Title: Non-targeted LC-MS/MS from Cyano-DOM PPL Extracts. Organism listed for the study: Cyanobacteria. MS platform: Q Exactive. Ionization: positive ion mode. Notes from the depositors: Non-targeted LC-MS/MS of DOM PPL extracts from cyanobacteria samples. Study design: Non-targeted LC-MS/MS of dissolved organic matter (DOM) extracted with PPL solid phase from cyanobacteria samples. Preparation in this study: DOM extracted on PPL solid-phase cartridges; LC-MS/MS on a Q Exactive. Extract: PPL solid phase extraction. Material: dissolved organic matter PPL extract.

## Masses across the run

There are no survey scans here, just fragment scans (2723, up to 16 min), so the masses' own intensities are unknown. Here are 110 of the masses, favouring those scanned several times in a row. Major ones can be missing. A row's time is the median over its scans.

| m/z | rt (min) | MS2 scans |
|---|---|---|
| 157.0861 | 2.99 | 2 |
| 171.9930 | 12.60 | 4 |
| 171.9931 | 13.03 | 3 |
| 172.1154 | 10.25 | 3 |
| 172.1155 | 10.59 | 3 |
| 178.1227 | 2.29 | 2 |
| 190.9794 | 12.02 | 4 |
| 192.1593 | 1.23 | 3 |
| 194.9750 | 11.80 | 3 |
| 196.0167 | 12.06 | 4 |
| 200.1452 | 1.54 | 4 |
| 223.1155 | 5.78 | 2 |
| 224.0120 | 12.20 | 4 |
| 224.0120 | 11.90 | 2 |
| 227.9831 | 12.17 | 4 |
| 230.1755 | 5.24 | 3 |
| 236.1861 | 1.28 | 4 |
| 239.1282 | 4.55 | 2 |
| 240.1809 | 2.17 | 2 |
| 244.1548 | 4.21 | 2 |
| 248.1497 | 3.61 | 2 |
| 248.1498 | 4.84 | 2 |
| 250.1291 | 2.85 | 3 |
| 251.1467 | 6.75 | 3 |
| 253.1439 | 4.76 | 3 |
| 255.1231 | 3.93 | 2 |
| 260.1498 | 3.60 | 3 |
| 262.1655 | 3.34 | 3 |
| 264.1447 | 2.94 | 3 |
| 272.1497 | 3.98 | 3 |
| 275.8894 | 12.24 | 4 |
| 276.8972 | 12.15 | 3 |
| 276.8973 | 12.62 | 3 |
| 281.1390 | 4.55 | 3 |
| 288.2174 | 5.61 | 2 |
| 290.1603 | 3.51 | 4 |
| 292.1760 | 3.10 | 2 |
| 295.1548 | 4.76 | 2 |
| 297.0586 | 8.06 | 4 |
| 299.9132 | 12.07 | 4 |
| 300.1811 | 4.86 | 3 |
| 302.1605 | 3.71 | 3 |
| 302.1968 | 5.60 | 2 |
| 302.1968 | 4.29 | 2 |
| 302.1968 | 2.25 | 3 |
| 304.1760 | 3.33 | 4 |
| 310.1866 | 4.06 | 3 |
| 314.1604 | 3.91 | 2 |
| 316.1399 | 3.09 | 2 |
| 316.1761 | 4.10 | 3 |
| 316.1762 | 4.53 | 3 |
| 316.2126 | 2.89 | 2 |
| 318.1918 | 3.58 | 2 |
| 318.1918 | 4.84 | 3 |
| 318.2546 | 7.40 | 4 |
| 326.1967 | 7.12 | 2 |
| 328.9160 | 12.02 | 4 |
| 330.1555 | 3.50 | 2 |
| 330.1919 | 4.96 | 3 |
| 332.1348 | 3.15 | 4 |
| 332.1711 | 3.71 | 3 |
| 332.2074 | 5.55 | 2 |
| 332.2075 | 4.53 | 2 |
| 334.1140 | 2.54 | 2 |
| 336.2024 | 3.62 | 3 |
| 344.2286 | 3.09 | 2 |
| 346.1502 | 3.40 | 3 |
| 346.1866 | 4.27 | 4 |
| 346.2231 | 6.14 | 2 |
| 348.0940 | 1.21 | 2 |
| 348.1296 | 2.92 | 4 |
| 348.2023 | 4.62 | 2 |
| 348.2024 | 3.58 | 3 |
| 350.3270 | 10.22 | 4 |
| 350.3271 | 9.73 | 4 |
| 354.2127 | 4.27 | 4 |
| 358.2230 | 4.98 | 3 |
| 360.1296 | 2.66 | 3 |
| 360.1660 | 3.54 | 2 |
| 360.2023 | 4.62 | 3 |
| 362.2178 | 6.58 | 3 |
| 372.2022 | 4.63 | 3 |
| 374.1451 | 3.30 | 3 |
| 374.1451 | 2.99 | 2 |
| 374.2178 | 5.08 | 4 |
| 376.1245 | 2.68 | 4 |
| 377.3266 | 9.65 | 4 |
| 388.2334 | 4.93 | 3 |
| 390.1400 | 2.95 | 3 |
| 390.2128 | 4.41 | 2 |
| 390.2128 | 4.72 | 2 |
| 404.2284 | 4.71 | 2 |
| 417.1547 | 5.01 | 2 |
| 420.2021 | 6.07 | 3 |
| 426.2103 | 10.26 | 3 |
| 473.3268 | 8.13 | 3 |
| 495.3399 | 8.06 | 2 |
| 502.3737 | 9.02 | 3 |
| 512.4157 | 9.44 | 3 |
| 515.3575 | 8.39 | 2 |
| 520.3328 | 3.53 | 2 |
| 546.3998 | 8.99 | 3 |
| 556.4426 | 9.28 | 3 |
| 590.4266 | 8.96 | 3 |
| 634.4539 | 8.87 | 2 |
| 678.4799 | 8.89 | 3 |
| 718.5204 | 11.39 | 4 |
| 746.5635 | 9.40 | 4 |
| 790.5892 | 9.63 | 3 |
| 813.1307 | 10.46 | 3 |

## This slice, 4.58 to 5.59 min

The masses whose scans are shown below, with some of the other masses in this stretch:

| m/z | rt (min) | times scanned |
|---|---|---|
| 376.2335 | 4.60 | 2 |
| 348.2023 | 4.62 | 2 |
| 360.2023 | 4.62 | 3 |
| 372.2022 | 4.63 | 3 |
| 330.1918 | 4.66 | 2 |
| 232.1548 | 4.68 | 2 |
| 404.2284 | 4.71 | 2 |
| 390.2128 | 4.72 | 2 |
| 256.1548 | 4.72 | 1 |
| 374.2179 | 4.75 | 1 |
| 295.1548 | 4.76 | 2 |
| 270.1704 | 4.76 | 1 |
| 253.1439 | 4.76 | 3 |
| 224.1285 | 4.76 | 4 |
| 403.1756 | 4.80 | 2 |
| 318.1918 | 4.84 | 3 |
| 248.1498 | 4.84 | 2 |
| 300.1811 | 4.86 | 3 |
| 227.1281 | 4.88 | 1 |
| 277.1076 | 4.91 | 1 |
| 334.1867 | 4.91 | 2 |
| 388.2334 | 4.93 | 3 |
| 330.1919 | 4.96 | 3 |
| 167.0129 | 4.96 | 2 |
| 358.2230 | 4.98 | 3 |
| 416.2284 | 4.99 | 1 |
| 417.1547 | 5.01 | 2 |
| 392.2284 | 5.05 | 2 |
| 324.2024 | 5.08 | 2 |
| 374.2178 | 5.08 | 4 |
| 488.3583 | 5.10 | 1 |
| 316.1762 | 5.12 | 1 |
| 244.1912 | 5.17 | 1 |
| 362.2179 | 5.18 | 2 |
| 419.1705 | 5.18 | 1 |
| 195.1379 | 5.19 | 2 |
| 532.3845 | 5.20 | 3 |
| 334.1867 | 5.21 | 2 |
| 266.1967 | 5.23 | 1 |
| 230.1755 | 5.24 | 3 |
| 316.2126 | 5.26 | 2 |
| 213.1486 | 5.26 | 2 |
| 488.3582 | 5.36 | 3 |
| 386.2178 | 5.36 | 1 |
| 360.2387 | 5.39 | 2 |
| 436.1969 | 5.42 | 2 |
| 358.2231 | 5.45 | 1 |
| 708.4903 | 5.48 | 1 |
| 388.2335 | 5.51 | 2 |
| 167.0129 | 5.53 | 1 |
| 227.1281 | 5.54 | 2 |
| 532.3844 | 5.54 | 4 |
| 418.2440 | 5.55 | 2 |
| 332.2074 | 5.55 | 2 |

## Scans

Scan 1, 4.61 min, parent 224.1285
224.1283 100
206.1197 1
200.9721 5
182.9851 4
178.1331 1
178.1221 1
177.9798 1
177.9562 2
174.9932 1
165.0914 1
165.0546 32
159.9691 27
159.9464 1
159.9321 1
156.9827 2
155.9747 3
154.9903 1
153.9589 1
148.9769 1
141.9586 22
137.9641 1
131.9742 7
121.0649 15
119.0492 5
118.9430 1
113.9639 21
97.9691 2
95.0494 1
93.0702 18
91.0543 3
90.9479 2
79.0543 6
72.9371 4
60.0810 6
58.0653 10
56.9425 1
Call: Ion formula C12H18NO3+; adduct and structure open. This scan alone may not settle the call. (p = 0.98).
Peak assignments: m/z 58.0653 C3H8N+; m/z 60.0810 C3H10N+; m/z 79.0543 C6H7+; m/z 91.0543 C7H7+; m/z 93.0702 C7H9+; m/z 119.0492 C8H7O+; m/z 121.0649 C8H9O+; m/z 165.0546 C9H9O3+; m/z 224.1283 C12H18NO3+ (precursor)

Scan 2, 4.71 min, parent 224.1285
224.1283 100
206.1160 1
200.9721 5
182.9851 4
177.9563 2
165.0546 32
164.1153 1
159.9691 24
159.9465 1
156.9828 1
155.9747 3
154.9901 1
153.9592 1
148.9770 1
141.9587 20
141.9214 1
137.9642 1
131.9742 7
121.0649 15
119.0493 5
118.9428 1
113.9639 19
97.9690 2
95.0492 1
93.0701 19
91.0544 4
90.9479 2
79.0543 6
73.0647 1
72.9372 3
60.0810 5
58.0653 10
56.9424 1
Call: Ion formula C12H18NO3+; adduct and structure open. (p = 1.00).
Peak assignments: m/z 58.0653 C3H8N+; m/z 60.0810 C3H10N+; m/z 79.0543 C6H7+; m/z 91.0544 C7H7+; m/z 93.0701 C7H9+; m/z 119.0493 C8H7O+; m/z 121.0649 C8H9O+; m/z 165.0546 C9H9O3+; m/z 224.1283 C12H18NO3+ (precursor)

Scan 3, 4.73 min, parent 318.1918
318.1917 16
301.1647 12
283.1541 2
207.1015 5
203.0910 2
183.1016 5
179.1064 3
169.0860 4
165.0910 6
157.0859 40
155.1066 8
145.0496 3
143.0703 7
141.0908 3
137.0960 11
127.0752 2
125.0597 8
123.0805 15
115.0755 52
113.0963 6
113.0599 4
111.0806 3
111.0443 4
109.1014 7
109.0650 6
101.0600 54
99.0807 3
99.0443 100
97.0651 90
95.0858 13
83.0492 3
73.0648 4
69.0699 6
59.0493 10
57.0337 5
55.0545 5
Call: Ion formula C15H28NO6+; adduct and structure open. (p = 0.98).
Peak assignments: m/z 55.0545 C4H7+; m/z 57.0337 C3H5O+; m/z 59.0493 C3H7O+; m/z 69.0699 C5H9+; m/z 73.0648 C4H9O+; m/z 95.0858 C7H11+; m/z 97.0651 C6H9O+; m/z 99.0443 C5H7O2+; m/z 101.0600 C5H9O2+; m/z 109.0650 C7H9O+; m/z 109.1014 C8H13+; m/z 113.0599 C6H9O2+; m/z 113.0963 C7H13O+; m/z 115.0755 C6H11O2+; m/z 123.0805 C8H11O+; m/z 125.0597 C7H9O2+; m/z 137.0960 C9H13O+; m/z 143.0703 C7H11O3+; m/z 155.1066 C9H15O2+; m/z 157.0859 C8H13O3+; m/z 165.0910 C10H13O2+; m/z 183.1016 C10H15O3+; m/z 207.1015 C12H15O3+; m/z 301.1647 C15H25O6+; m/z 318.1917 C15H28NO6+ (precursor)

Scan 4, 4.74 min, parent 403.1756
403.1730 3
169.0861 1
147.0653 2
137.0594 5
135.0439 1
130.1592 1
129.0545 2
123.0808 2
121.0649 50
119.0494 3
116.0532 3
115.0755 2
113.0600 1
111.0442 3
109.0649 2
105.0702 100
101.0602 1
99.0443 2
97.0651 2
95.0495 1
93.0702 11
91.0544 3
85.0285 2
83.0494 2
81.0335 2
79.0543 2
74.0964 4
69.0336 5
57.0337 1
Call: Ion C22H27O7+, likely [M+H]+ of C22H26O7; structure open. (p = 0.81).
Candidates for C22H26O7 [M+H]+, with the chance of each: Cc1ccc(C2OC3COC(c4ccc(CO)cc4)OC3C(C(O)CO)O2)cc1 (in silico): 15%; something else: 85%
Peak assignments: m/z 69.0336 C4H5O+; m/z 93.0702 C7H9+; m/z 105.0702 C8H9+; m/z 121.0649 C8H9O+; m/z 137.0594 C8H9O2+; m/z 403.1730 C22H27O7+ (precursor)

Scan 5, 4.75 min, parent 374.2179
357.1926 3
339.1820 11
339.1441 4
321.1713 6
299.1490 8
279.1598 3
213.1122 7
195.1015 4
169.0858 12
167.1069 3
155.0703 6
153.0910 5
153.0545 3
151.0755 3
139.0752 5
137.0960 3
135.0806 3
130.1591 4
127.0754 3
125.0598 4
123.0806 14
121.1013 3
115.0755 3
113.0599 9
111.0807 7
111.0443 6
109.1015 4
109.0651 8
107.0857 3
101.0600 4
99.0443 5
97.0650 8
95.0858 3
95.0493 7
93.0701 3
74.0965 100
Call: Ion formula C18H32NO7+; adduct and structure open. (p = 0.93).
Peak assignments: m/z 95.0493 C6H7O+; m/z 97.0650 C6H9O+; m/z 99.0443 C5H7O2+; m/z 101.0600 C5H9O2+; m/z 109.0651 C7H9O+; m/z 109.1015 C8H13+; m/z 111.0443 C6H7O2+; m/z 111.0807 C7H11O+; m/z 113.0599 C6H9O2+; m/z 123.0806 C8H11O+; m/z 139.0752 C8H11O2+; m/z 153.0910 C9H13O2+; m/z 155.0703 C8H11O3+; m/z 169.0858 C9H13O3+; m/z 195.1015 C11H15O3+; m/z 213.1122 C11H17O4+; m/z 299.1490 C15H23O6+; m/z 321.1713 C18H25O5+; m/z 339.1820 C18H27O6+

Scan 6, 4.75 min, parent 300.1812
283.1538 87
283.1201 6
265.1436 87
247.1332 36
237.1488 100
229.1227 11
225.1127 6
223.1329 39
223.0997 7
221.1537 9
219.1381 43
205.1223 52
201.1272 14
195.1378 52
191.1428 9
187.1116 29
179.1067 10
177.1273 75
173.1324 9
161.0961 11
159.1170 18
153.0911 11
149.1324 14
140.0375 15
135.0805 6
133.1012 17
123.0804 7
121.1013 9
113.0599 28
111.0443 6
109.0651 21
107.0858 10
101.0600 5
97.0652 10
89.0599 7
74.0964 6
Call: Ion formula C15H26NO5+; adduct and structure open. (p = 1.00).
Peak assignments: m/z 89.0599 C4H9O2+; m/z 97.0652 C6H9O+; m/z 101.0600 C5H9O2+; m/z 107.0858 C8H11+; m/z 109.0651 C7H9O+; m/z 111.0443 C6H7O2+; m/z 113.0599 C6H9O2+; m/z 121.1013 C9H13+; m/z 123.0804 C8H11O+; m/z 133.1012 C10H13+; m/z 135.0805 C9H11O+; m/z 149.1324 C11H17+; m/z 153.0911 C9H13O2+; m/z 159.1170 C12H15+; m/z 161.0961 C11H13O+; m/z 173.1324 C13H17+; m/z 177.1273 C12H17O+; m/z 179.1067 C11H15O2+; m/z 187.1116 C13H15O+; m/z 191.1428 C13H19O+; m/z 195.1378 C12H19O2+; m/z 201.1272 C14H17O+; m/z 205.1223 C13H17O2+; m/z 219.1381 C14H19O2+; m/z 221.1537 C14H21O2+; m/z 223.1329 C13H19O3+; m/z 225.1127 C12H17O4+; m/z 229.1227 C15H17O2+; m/z 237.1488 C14H21O3+; m/z 247.1332 C15H19O3+; m/z 265.1436 C15H21O4+; m/z 283.1538 C15H23O5+

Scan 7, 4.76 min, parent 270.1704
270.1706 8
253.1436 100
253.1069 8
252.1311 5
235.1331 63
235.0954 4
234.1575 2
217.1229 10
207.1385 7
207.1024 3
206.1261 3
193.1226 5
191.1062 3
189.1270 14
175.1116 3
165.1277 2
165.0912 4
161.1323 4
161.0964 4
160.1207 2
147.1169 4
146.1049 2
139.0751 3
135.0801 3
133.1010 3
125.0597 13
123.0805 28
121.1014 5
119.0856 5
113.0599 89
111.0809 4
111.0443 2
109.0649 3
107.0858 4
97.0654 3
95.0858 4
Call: Ion formula C14H24NO4+; adduct and structure open. (p = 1.00).
Peak assignments: m/z 107.0858 C8H11+; m/z 113.0599 C6H9O2+; m/z 119.0856 C9H11+; m/z 121.1014 C9H13+; m/z 123.0805 C8H11O+; m/z 125.0597 C7H9O2+; m/z 147.1169 C11H15+; m/z 161.0964 C11H13O+; m/z 161.1323 C12H17+; m/z 189.1270 C13H17O+; m/z 193.1226 C12H17O2+; m/z 207.1385 C13H19O2+; m/z 217.1229 C14H17O2+; m/z 235.1331 C14H19O3+; m/z 253.1436 C14H21O4+; m/z 270.1706 C14H24NO4+ (precursor)

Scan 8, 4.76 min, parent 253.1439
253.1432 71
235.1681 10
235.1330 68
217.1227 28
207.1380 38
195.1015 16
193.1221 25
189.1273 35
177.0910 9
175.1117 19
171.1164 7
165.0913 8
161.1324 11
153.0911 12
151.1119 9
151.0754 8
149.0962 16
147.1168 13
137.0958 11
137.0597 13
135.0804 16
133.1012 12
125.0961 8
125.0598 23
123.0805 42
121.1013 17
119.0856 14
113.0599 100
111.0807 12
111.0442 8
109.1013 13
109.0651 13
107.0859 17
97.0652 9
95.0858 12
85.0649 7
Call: Level 3: related to the [M+H-H2O]+ ion of artemisinin, CC1CCC2C(C)C(=O)OC3OC4(C)CCC1C32OO4, with -C (-12.0000 Da). That gives C14H21O4+. Treat the relationship as a lead only.
Peak assignments: m/z 85.0649 C5H9O+; m/z 95.0858 C7H11+; m/z 97.0652 C6H9O+; m/z 107.0859 C8H11+; m/z 109.0651 C7H9O+; m/z 109.1013 C8H13+; m/z 111.0807 C7H11O+; m/z 113.0599 C6H9O2+; m/z 119.0856 C9H11+; m/z 121.1013 C9H13+; m/z 123.0805 C8H11O+; m/z 125.0598 C7H9O2+; m/z 133.1012 C10H13+; m/z 135.0804 C9H11O+; m/z 137.0958 C9H13O+; m/z 147.1168 C11H15+; m/z 149.0962 C10H13O+; m/z 151.0754 C9H11O2+; m/z 151.1119 C10H15O+; m/z 153.0911 C9H13O2+; m/z 161.1324 C12H17+; m/z 165.0913 C10H13O2+; m/z 171.1164 C13H15+; m/z 175.1117 C12H15O+; m/z 177.0910 C11H13O2+; m/z 189.1273 C13H17O+; m/z 193.1221 C12H17O2+; m/z 195.1015 C11H15O3+; m/z 207.1380 C13H19O2+; m/z 217.1227 C14H17O2+; m/z 235.1330 C14H19O3+; m/z 253.1432 C14H21O4+ (precursor)

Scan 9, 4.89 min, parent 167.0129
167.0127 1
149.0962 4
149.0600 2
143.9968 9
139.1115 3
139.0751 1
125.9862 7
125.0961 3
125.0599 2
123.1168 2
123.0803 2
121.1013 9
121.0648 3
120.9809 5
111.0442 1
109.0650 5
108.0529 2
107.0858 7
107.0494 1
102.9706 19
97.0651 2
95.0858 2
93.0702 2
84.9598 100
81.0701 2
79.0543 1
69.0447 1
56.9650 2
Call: Likely inorganic or metal-containing ion. (p = 0.80)

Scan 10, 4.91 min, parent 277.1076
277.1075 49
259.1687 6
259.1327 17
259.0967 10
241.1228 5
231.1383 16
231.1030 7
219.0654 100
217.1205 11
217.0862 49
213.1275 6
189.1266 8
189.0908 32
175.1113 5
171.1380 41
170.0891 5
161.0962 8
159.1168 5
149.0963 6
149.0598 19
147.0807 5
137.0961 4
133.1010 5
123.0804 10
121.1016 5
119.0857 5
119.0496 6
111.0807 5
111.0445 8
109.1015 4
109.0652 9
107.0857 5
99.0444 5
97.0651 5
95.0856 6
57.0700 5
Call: Ion C15H17O5+, likely [M+H]+ of C15H16O5; structure open. (p = 0.85).
Peak assignments: m/z 57.0700 C4H9+; m/z 95.0856 C7H11+; m/z 97.0651 C6H9O+; m/z 99.0444 C5H7O2+; m/z 107.0857 C8H11+; m/z 109.0652 C7H9O+; m/z 109.1015 C8H13+; m/z 111.0445 C6H7O2+; m/z 111.0807 C7H11O+; m/z 119.0496 C8H7O+; m/z 119.0857 C9H11+; m/z 121.1016 C9H13+; m/z 123.0804 C8H11O+; m/z 133.1010 C10H13+; m/z 137.0961 C9H13O+; m/z 147.0807 C10H11O+; m/z 149.0598 C9H9O2+; m/z 149.0963 C10H13O+; m/z 159.1168 C12H15+; m/z 161.0962 C11H13O+; m/z 175.1113 C12H15O+; m/z 189.0908 C12H13O2+; m/z 189.1266 C13H17O+; m/z 217.0862 C13H13O3+; m/z 219.0654 C12H11O4+; m/z 259.0967 C15H15O4+; m/z 277.1075 C15H17O5+ (precursor)

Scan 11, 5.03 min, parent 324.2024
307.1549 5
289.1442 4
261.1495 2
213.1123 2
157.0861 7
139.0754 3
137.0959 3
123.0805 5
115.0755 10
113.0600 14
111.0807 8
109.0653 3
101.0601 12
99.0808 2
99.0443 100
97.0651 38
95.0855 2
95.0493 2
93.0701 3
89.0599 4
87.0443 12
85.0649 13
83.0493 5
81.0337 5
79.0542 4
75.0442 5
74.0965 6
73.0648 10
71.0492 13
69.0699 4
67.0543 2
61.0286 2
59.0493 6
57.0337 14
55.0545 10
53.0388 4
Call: Tentatively C(COCCOCC1CO1)OCCOCCOCC1CO1 or a related isomer (C14H26O7, [M+NH4]+). (p = 0.50).
Candidates for C14H26O7 [M+NH4]+, with the chance of each: C(COCCOCC1CO1)OCCOCCOCC1CO1: 10%; COCOC(C1COC(C)(C)O1)C1OC(C)(C)OC1CO: 3%; something else: 87%
Peak assignments: m/z 55.0545 C4H7+; m/z 57.0337 C3H5O+; m/z 59.0493 C3H7O+; m/z 71.0492 C4H7O+; m/z 73.0648 C4H9O+; m/z 75.0442 C3H7O2+; m/z 81.0337 C5H5O+; m/z 83.0493 C5H7O+; m/z 85.0649 C5H9O+; m/z 87.0443 C4H7O2+; m/z 97.0651 C6H9O+; m/z 99.0443 C5H7O2+; m/z 101.0601 C5H9O2+; m/z 111.0807 C7H11O+; m/z 113.0600 C6H9O2+; m/z 115.0755 C6H11O2+; m/z 123.0805 C8H11O+; m/z 157.0861 C8H13O3+

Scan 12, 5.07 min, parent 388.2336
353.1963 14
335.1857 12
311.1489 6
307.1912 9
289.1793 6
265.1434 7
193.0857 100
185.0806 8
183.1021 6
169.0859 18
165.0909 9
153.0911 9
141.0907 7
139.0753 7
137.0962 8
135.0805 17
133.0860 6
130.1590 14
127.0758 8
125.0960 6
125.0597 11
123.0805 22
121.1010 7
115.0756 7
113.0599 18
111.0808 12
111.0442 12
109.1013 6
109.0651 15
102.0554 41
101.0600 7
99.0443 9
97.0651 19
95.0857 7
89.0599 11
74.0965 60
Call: Best ion formula, uncertain: C19H34NO7+. (p = 0.78).
Peak assignments: m/z 74.0965 C4H12N+; m/z 89.0599 C4H9O2+; m/z 95.0857 C7H11+; m/z 97.0651 C6H9O+; m/z 99.0443 C5H7O2+; m/z 101.0600 C5H9O2+; m/z 102.0554 C4H8NO2+; m/z 109.0651 C7H9O+; m/z 109.1013 C8H13+; m/z 111.0442 C6H7O2+; m/z 111.0808 C7H11O+; m/z 113.0599 C6H9O2+; m/z 115.0756 C6H11O2+; m/z 121.1010 C9H13+; m/z 123.0805 C8H11O+; m/z 125.0597 C7H9O2+; m/z 125.0960 C8H13O+; m/z 127.0758 C7H11O2+; m/z 130.1590 C8H20N+; m/z 133.0860 C6H13O3+; m/z 135.0805 C9H11O+; m/z 137.0962 C9H13O+; m/z 139.0753 C8H11O2+; m/z 141.0907 C8H13O2+; m/z 153.0911 C9H13O2+; m/z 165.0909 C10H13O2+; m/z 169.0859 C9H13O3+; m/z 183.1021 C10H15O3+; m/z 185.0806 C9H13O4+; m/z 193.0857 C11H13O3+; m/z 289.1793 C18H25O3+; m/z 307.1912 C18H27O4+; m/z 311.1489 C16H23O6+; m/z 335.1857 C19H27O5+; m/z 353.1963 C19H29O6+

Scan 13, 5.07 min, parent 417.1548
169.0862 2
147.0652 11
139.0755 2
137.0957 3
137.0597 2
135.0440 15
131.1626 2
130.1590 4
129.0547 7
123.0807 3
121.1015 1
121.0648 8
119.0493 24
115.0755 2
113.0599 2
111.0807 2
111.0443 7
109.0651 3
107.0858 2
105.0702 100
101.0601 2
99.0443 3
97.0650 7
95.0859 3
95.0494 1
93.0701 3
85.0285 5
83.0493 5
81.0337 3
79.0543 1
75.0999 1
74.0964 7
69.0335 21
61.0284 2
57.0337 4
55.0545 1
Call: Ion C22H25O8+, likely [M+H]+ of C22H24O8; structure open. (p = 0.87).
Peak assignments: m/z 69.0335 C4H5O+; m/z 83.0493 C5H7O+; m/z 85.0285 C4H5O2+; m/z 97.0650 C6H9O+; m/z 105.0702 C8H9+; m/z 111.0443 C6H7O2+; m/z 119.0493 C8H7O+; m/z 121.0648 C8H9O+; m/z 129.0547 C6H9O3+; m/z 135.0440 C8H7O2+; m/z 147.0652 C6H11O4+

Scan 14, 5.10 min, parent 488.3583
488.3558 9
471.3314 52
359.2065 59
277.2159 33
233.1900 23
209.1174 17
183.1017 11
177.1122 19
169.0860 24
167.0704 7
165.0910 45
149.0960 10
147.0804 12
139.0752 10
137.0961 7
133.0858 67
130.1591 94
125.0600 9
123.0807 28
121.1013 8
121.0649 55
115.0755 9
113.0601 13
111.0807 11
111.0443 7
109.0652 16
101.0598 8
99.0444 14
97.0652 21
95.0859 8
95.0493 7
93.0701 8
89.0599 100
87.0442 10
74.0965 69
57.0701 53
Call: Best ion formula, uncertain: C26H50NO7+. (p = 0.90).
Peak assignments: m/z 57.0701 C4H9+; m/z 87.0442 C4H7O2+; m/z 93.0701 C7H9+; m/z 95.0493 C6H7O+; m/z 95.0859 C7H11+; m/z 97.0652 C6H9O+; m/z 99.0444 C5H7O2+; m/z 101.0598 C5H9O2+; m/z 109.0652 C7H9O+; m/z 111.0443 C6H7O2+; m/z 111.0807 C7H11O+; m/z 113.0601 C6H9O2+; m/z 115.0755 C6H11O2+; m/z 121.0649 C8H9O+; m/z 121.1013 C9H13+; m/z 123.0807 C8H11O+; m/z 125.0600 C7H9O2+; m/z 137.0961 C9H13O+; m/z 139.0752 C8H11O2+; m/z 147.0804 C10H11O+; m/z 149.0960 C10H13O+; m/z 165.0910 C10H13O2+; m/z 167.0704 C9H11O3+; m/z 169.0860 C9H13O3+; m/z 183.1017 C10H15O3+; m/z 209.1174 C12H17O3+; m/z 233.1900 C16H25O+; m/z 359.2065 C18H31O7+; m/z 471.3314 C26H47O7+; m/z 488.3558 C26H50NO7+ (precursor)

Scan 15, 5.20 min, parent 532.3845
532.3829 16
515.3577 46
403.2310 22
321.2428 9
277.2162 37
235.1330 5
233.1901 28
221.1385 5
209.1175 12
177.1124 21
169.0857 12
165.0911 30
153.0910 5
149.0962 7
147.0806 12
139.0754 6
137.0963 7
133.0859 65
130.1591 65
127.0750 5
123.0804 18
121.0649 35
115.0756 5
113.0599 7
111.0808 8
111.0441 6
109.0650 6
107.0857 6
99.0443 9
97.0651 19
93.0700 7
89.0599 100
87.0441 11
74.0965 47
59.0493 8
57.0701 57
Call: Best ion formula, uncertain: C28H54NO8+. (p = 0.83).
Peak assignments: m/z 57.0701 C4H9+; m/z 59.0493 C3H7O+; m/z 87.0441 C4H7O2+; m/z 93.0700 C7H9+; m/z 97.0651 C6H9O+; m/z 99.0443 C5H7O2+; m/z 107.0857 C8H11+; m/z 109.0650 C7H9O+; m/z 111.0441 C6H7O2+; m/z 111.0808 C7H11O+; m/z 113.0599 C6H9O2+; m/z 115.0756 C6H11O2+; m/z 121.0649 C8H9O+; m/z 123.0804 C8H11O+; m/z 127.0750 C7H11O2+; m/z 137.0963 C9H13O+; m/z 139.0754 C8H11O2+; m/z 147.0806 C10H11O+; m/z 149.0962 C10H13O+; m/z 153.0910 C9H13O2+; m/z 165.0911 C10H13O2+; m/z 169.0857 C9H13O3+; m/z 209.1175 C12H17O3+; m/z 233.1901 C16H25O+; m/z 235.1330 C14H19O3+; m/z 277.2162 C18H29O2+; m/z 403.2310 C20H35O8+; m/z 515.3577 C28H51O8+; m/z 532.3829 C28H54NO8+ (precursor)

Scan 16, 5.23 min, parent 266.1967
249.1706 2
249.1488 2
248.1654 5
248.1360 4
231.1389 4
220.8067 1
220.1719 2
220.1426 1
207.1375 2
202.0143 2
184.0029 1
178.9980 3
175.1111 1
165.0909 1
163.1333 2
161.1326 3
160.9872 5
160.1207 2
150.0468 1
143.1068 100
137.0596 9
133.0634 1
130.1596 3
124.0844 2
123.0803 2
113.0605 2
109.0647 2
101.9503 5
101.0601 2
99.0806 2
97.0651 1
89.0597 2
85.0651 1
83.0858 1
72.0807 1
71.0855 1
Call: Best ion formula, uncertain: C12H28NO5+. (p = 0.81).
Peak assignments: m/z 137.0596 C8H9O2+; m/z 143.1068 C8H15O2+

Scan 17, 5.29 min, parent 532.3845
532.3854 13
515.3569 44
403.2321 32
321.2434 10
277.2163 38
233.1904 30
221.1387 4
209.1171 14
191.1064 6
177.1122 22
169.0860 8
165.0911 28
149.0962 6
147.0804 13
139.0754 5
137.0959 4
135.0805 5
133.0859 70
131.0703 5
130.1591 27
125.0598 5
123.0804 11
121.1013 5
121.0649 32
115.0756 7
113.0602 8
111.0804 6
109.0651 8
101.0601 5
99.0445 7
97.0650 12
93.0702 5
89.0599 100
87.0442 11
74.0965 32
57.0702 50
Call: Best ion formula, uncertain: C28H54NO8+. (p = 0.83).
Peak assignments: m/z 57.0702 C4H9+; m/z 87.0442 C4H7O2+; m/z 93.0702 C7H9+; m/z 97.0650 C6H9O+; m/z 99.0445 C5H7O2+; m/z 101.0601 C5H9O2+; m/z 109.0651 C7H9O+; m/z 111.0804 C7H11O+; m/z 113.0602 C6H9O2+; m/z 115.0756 C6H11O2+; m/z 121.0649 C8H9O+; m/z 121.1013 C9H13+; m/z 123.0804 C8H11O+; m/z 125.0598 C7H9O2+; m/z 131.0703 C6H11O3+; m/z 135.0805 C9H11O+; m/z 137.0959 C9H13O+; m/z 139.0754 C8H11O2+; m/z 147.0804 C10H11O+; m/z 149.0962 C10H13O+; m/z 165.0911 C10H13O2+; m/z 169.0860 C9H13O3+; m/z 191.1064 C12H15O2+; m/z 209.1171 C12H17O3+; m/z 233.1904 C16H25O+; m/z 277.2163 C18H29O2+; m/z 403.2321 C20H35O8+; m/z 515.3569 C28H51O8+; m/z 532.3854 C28H54NO8+ (precursor)

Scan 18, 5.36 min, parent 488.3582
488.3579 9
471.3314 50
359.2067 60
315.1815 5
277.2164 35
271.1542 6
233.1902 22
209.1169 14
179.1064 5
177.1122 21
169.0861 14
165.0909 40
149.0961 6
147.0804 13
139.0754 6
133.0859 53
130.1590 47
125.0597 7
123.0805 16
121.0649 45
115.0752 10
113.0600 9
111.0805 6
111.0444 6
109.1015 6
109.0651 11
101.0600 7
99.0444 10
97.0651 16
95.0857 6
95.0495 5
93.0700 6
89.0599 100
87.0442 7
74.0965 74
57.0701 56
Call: Best ion formula, uncertain: C26H50NO7+. (p = 0.90).
Peak assignments: m/z 57.0701 C4H9+; m/z 87.0442 C4H7O2+; m/z 93.0700 C7H9+; m/z 95.0495 C6H7O+; m/z 95.0857 C7H11+; m/z 97.0651 C6H9O+; m/z 99.0444 C5H7O2+; m/z 101.0600 C5H9O2+; m/z 109.0651 C7H9O+; m/z 109.1015 C8H13+; m/z 111.0444 C6H7O2+; m/z 111.0805 C7H11O+; m/z 113.0600 C6H9O2+; m/z 115.0752 C6H11O2+; m/z 121.0649 C8H9O+; m/z 123.0805 C8H11O+; m/z 125.0597 C7H9O2+; m/z 139.0754 C8H11O2+; m/z 147.0804 C10H11O+; m/z 149.0961 C10H13O+; m/z 165.0909 C10H13O2+; m/z 169.0861 C9H13O3+; m/z 179.1064 C11H15O2+; m/z 209.1169 C12H17O3+; m/z 233.1902 C16H25O+; m/z 271.1542 C14H23O5+; m/z 315.1815 C16H27O6+; m/z 359.2067 C18H31O7+; m/z 471.3314 C26H47O7+; m/z 488.3579 C26H50NO7+ (precursor)

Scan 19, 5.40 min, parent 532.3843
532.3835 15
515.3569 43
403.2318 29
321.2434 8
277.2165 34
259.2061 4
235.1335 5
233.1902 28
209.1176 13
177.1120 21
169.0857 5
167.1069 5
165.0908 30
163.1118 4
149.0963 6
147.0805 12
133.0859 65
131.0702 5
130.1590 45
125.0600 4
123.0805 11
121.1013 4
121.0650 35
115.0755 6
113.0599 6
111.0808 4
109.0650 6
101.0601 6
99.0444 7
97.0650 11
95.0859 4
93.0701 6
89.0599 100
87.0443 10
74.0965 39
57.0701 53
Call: Best ion formula, uncertain: C28H54NO8+. (p = 0.83).
Peak assignments: m/z 57.0701 C4H9+; m/z 87.0443 C4H7O2+; m/z 93.0701 C7H9+; m/z 95.0859 C7H11+; m/z 97.0650 C6H9O+; m/z 99.0444 C5H7O2+; m/z 101.0601 C5H9O2+; m/z 109.0650 C7H9O+; m/z 113.0599 C6H9O2+; m/z 115.0755 C6H11O2+; m/z 121.0650 C8H9O+; m/z 121.1013 C9H13+; m/z 123.0805 C8H11O+; m/z 125.0600 C7H9O2+; m/z 131.0702 C6H11O3+; m/z 147.0805 C10H11O+; m/z 149.0963 C10H13O+; m/z 163.1118 C11H15O+; m/z 165.0908 C10H13O2+; m/z 167.1069 C10H15O2+; m/z 169.0857 C9H13O3+; m/z 209.1176 C12H17O3+; m/z 233.1902 C16H25O+; m/z 235.1335 C14H19O3+; m/z 277.2165 C18H29O2+; m/z 403.2318 C20H35O8+; m/z 515.3569 C28H51O8+; m/z 532.3835 C28H54NO8+ (precursor)

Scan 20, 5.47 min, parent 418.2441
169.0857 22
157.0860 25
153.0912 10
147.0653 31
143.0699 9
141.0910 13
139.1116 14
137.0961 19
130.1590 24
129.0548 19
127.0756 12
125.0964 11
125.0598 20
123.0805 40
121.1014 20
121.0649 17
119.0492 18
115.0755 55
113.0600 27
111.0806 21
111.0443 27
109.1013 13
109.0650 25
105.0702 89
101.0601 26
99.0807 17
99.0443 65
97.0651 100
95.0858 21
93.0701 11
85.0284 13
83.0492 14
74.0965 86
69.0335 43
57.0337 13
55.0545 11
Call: Best ion formula, uncertain: C20H36NO8+. (p = 0.80).
Peak assignments: m/z 55.0545 C4H7+; m/z 57.0337 C3H5O+; m/z 69.0335 C4H5O+; m/z 83.0492 C5H7O+; m/z 85.0284 C4H5O2+; m/z 93.0701 C7H9+; m/z 95.0858 C7H11+; m/z 97.0651 C6H9O+; m/z 99.0443 C5H7O2+; m/z 99.0807 C6H11O+; m/z 101.0601 C5H9O2+; m/z 105.0702 C8H9+; m/z 109.0650 C7H9O+; m/z 109.1013 C8H13+; m/z 111.0443 C6H7O2+; m/z 111.0806 C7H11O+; m/z 113.0600 C6H9O2+; m/z 115.0755 C6H11O2+; m/z 119.0492 C8H7O+; m/z 121.0649 C8H9O+; m/z 121.1014 C9H13+; m/z 123.0805 C8H11O+; m/z 125.0598 C7H9O2+; m/z 125.0964 C8H13O+; m/z 127.0756 C7H11O2+; m/z 129.0548 C6H9O3+; m/z 137.0961 C9H13O+; m/z 139.1116 C9H15O+; m/z 141.0910 C8H13O2+; m/z 143.0699 C7H11O3+; m/z 147.0653 C6H11O4+; m/z 153.0912 C9H13O2+; m/z 157.0860 C8H13O3+; m/z 169.0857 C9H13O3+

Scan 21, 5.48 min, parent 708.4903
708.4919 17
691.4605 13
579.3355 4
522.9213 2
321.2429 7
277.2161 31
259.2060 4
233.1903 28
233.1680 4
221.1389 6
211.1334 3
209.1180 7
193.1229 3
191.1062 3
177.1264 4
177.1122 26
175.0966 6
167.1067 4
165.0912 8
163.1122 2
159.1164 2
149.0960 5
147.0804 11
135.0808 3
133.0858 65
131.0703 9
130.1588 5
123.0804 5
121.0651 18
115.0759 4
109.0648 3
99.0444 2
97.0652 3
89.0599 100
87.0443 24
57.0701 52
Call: [M+NH4]+ of C36H66O12; best candidate, uncertain: Octoxynol-11, CC(C)(C)CC(C)(C)c1ccc(OCCOCCOCCOCCOCCOCCOCCOCCOCCOCCOCCO)cc1. (p = 0.65).
Candidates for C36H66O12 [M+NH4]+, with the chance of each: Octoxynol-11, CC(C)(C)CC(C)(C)c1ccc(OCCOCCOCCOCCOCCOCCOCCOCCOCCOCCOCCO)cc1: 65%; CCCCCCCCc1ccc(OCCOCCOCCOCCOCCOCCOCCOCCOCCOCCOCCO)cc1: 3%; something else: 32%
Peak assignments: m/z 57.0701 C4H9+; m/z 87.0443 C4H7O2+; m/z 89.0599 C4H9O2+; m/z 115.0759 C6H11O2+; m/z 121.0651 C8H9O+; m/z 123.0804 C8H11O+; m/z 131.0703 C6H11O3+; m/z 133.0858 C6H13O3+; m/z 147.0804 C10H11O+; m/z 149.0960 C10H13O+; m/z 165.0912 C10H13O2+; m/z 175.0966 C8H15O4+; m/z 177.1122 C8H17O4+; m/z 209.1180 C12H17O3+; m/z 221.1389 C10H21O5+; m/z 233.1903 C16H25O+; m/z 277.2161 C18H29O2+; m/z 321.2429 C20H33O3+; m/z 691.4605 C36H67O12+; m/z 708.4919 C36H70NO12+ (precursor)

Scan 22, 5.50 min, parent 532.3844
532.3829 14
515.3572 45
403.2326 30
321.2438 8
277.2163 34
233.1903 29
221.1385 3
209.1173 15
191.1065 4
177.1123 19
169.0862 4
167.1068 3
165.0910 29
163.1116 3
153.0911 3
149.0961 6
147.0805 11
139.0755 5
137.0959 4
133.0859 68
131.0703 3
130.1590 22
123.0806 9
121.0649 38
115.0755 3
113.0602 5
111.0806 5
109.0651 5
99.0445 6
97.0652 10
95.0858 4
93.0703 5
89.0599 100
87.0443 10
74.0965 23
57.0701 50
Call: Best ion formula, uncertain: C28H54NO8+. (p = 0.83).
Peak assignments: m/z 57.0701 C4H9+; m/z 87.0443 C4H7O2+; m/z 93.0703 C7H9+; m/z 95.0858 C7H11+; m/z 97.0652 C6H9O+; m/z 99.0445 C5H7O2+; m/z 109.0651 C7H9O+; m/z 111.0806 C7H11O+; m/z 113.0602 C6H9O2+; m/z 121.0649 C8H9O+; m/z 123.0806 C8H11O+; m/z 139.0755 C8H11O2+; m/z 147.0805 C10H11O+; m/z 149.0961 C10H13O+; m/z 165.0910 C10H13O2+; m/z 191.1065 C12H15O2+; m/z 209.1173 C12H17O3+; m/z 233.1903 C16H25O+; m/z 277.2163 C18H29O2+; m/z 403.2326 C20H35O8+; m/z 515.3572 C28H51O8+; m/z 532.3829 C28H54NO8+ (precursor)

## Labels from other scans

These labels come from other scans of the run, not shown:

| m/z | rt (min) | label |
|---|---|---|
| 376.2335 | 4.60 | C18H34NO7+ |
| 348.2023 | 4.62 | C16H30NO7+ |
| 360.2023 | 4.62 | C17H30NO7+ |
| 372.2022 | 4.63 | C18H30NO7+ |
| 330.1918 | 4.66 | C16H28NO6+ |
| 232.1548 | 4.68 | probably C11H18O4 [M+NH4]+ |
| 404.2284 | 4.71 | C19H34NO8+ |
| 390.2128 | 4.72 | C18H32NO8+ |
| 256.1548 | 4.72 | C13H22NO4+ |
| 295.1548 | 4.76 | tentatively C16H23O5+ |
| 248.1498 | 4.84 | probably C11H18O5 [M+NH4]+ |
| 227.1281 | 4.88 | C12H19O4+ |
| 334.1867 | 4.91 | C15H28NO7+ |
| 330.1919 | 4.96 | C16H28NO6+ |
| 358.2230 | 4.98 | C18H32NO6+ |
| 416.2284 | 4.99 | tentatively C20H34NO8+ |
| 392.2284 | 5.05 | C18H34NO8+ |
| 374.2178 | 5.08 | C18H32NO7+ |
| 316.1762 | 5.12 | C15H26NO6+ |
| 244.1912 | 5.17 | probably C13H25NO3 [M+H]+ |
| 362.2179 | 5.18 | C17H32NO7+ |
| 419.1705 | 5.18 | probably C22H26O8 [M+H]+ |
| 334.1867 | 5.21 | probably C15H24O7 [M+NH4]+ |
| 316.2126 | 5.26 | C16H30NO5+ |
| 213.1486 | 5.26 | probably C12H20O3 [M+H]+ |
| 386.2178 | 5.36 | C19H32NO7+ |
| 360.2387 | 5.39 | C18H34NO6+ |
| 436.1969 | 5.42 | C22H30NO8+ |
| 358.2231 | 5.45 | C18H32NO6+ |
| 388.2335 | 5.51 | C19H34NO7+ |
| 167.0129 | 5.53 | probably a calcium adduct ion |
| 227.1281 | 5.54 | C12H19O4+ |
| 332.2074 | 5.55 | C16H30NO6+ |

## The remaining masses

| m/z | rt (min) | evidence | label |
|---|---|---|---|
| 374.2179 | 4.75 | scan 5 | C18H32NO7+ |
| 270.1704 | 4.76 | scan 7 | C14H24NO4+ |
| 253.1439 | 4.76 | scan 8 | C14H21O4+ |
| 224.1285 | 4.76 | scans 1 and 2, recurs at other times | probably C12H18NO3+ (perhaps background, or a peak's tail) |
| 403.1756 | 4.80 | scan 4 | probably C22H26O7 [M+H]+ |
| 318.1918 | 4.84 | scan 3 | C15H28NO6+ |
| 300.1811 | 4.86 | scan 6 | C15H26NO5+ |
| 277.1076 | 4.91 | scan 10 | probably C15H16O5 [M+H]+ |
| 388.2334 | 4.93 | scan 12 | tentatively C19H34NO7+ |
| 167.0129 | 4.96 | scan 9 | probably an inorganic or metal-containing ion |
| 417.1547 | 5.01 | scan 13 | probably C22H24O8 [M+H]+ |
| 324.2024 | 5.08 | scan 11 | tentatively C(COCCOCC1CO1)OCCOCCOCC1CO1 or an isomer, C14H26O7 [M+NH4]+, usually a lab contaminant |
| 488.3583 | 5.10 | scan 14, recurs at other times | tentatively C26H50NO7+ (perhaps background, or a peak's tail) |
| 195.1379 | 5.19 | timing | probably [M+H-H2O]+ of the molecule that gives 213.1486 (C12H20O3) |
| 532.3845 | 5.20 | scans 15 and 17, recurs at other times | tentatively C28H54NO8+ (perhaps background, or a peak's tail) |
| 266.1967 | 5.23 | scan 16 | tentatively C12H28NO5+ |
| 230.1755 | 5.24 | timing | probably [M+NH4]+ of the molecule that gives 213.1486 (C12H20O3) |
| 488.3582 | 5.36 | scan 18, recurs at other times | tentatively C26H50NO7+ (perhaps background, or a peak's tail) |
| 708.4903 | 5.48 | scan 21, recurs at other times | tentatively Octoxynol-11, C36H66O12 [M+NH4]+, usually a lab contaminant (perhaps background, or a peak's tail) |
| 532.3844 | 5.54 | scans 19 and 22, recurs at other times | tentatively C28H54NO8+ (perhaps background, or a peak's tail) |
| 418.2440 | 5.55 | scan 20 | tentatively C20H36NO8+ |

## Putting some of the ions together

- At 5.26 min, 3 masses probably come from one molecule, C12H20O3: 213.1486 [M+H]+, 230.1755 [M+NH4]+ and 195.1379 [M+H-H2O]+.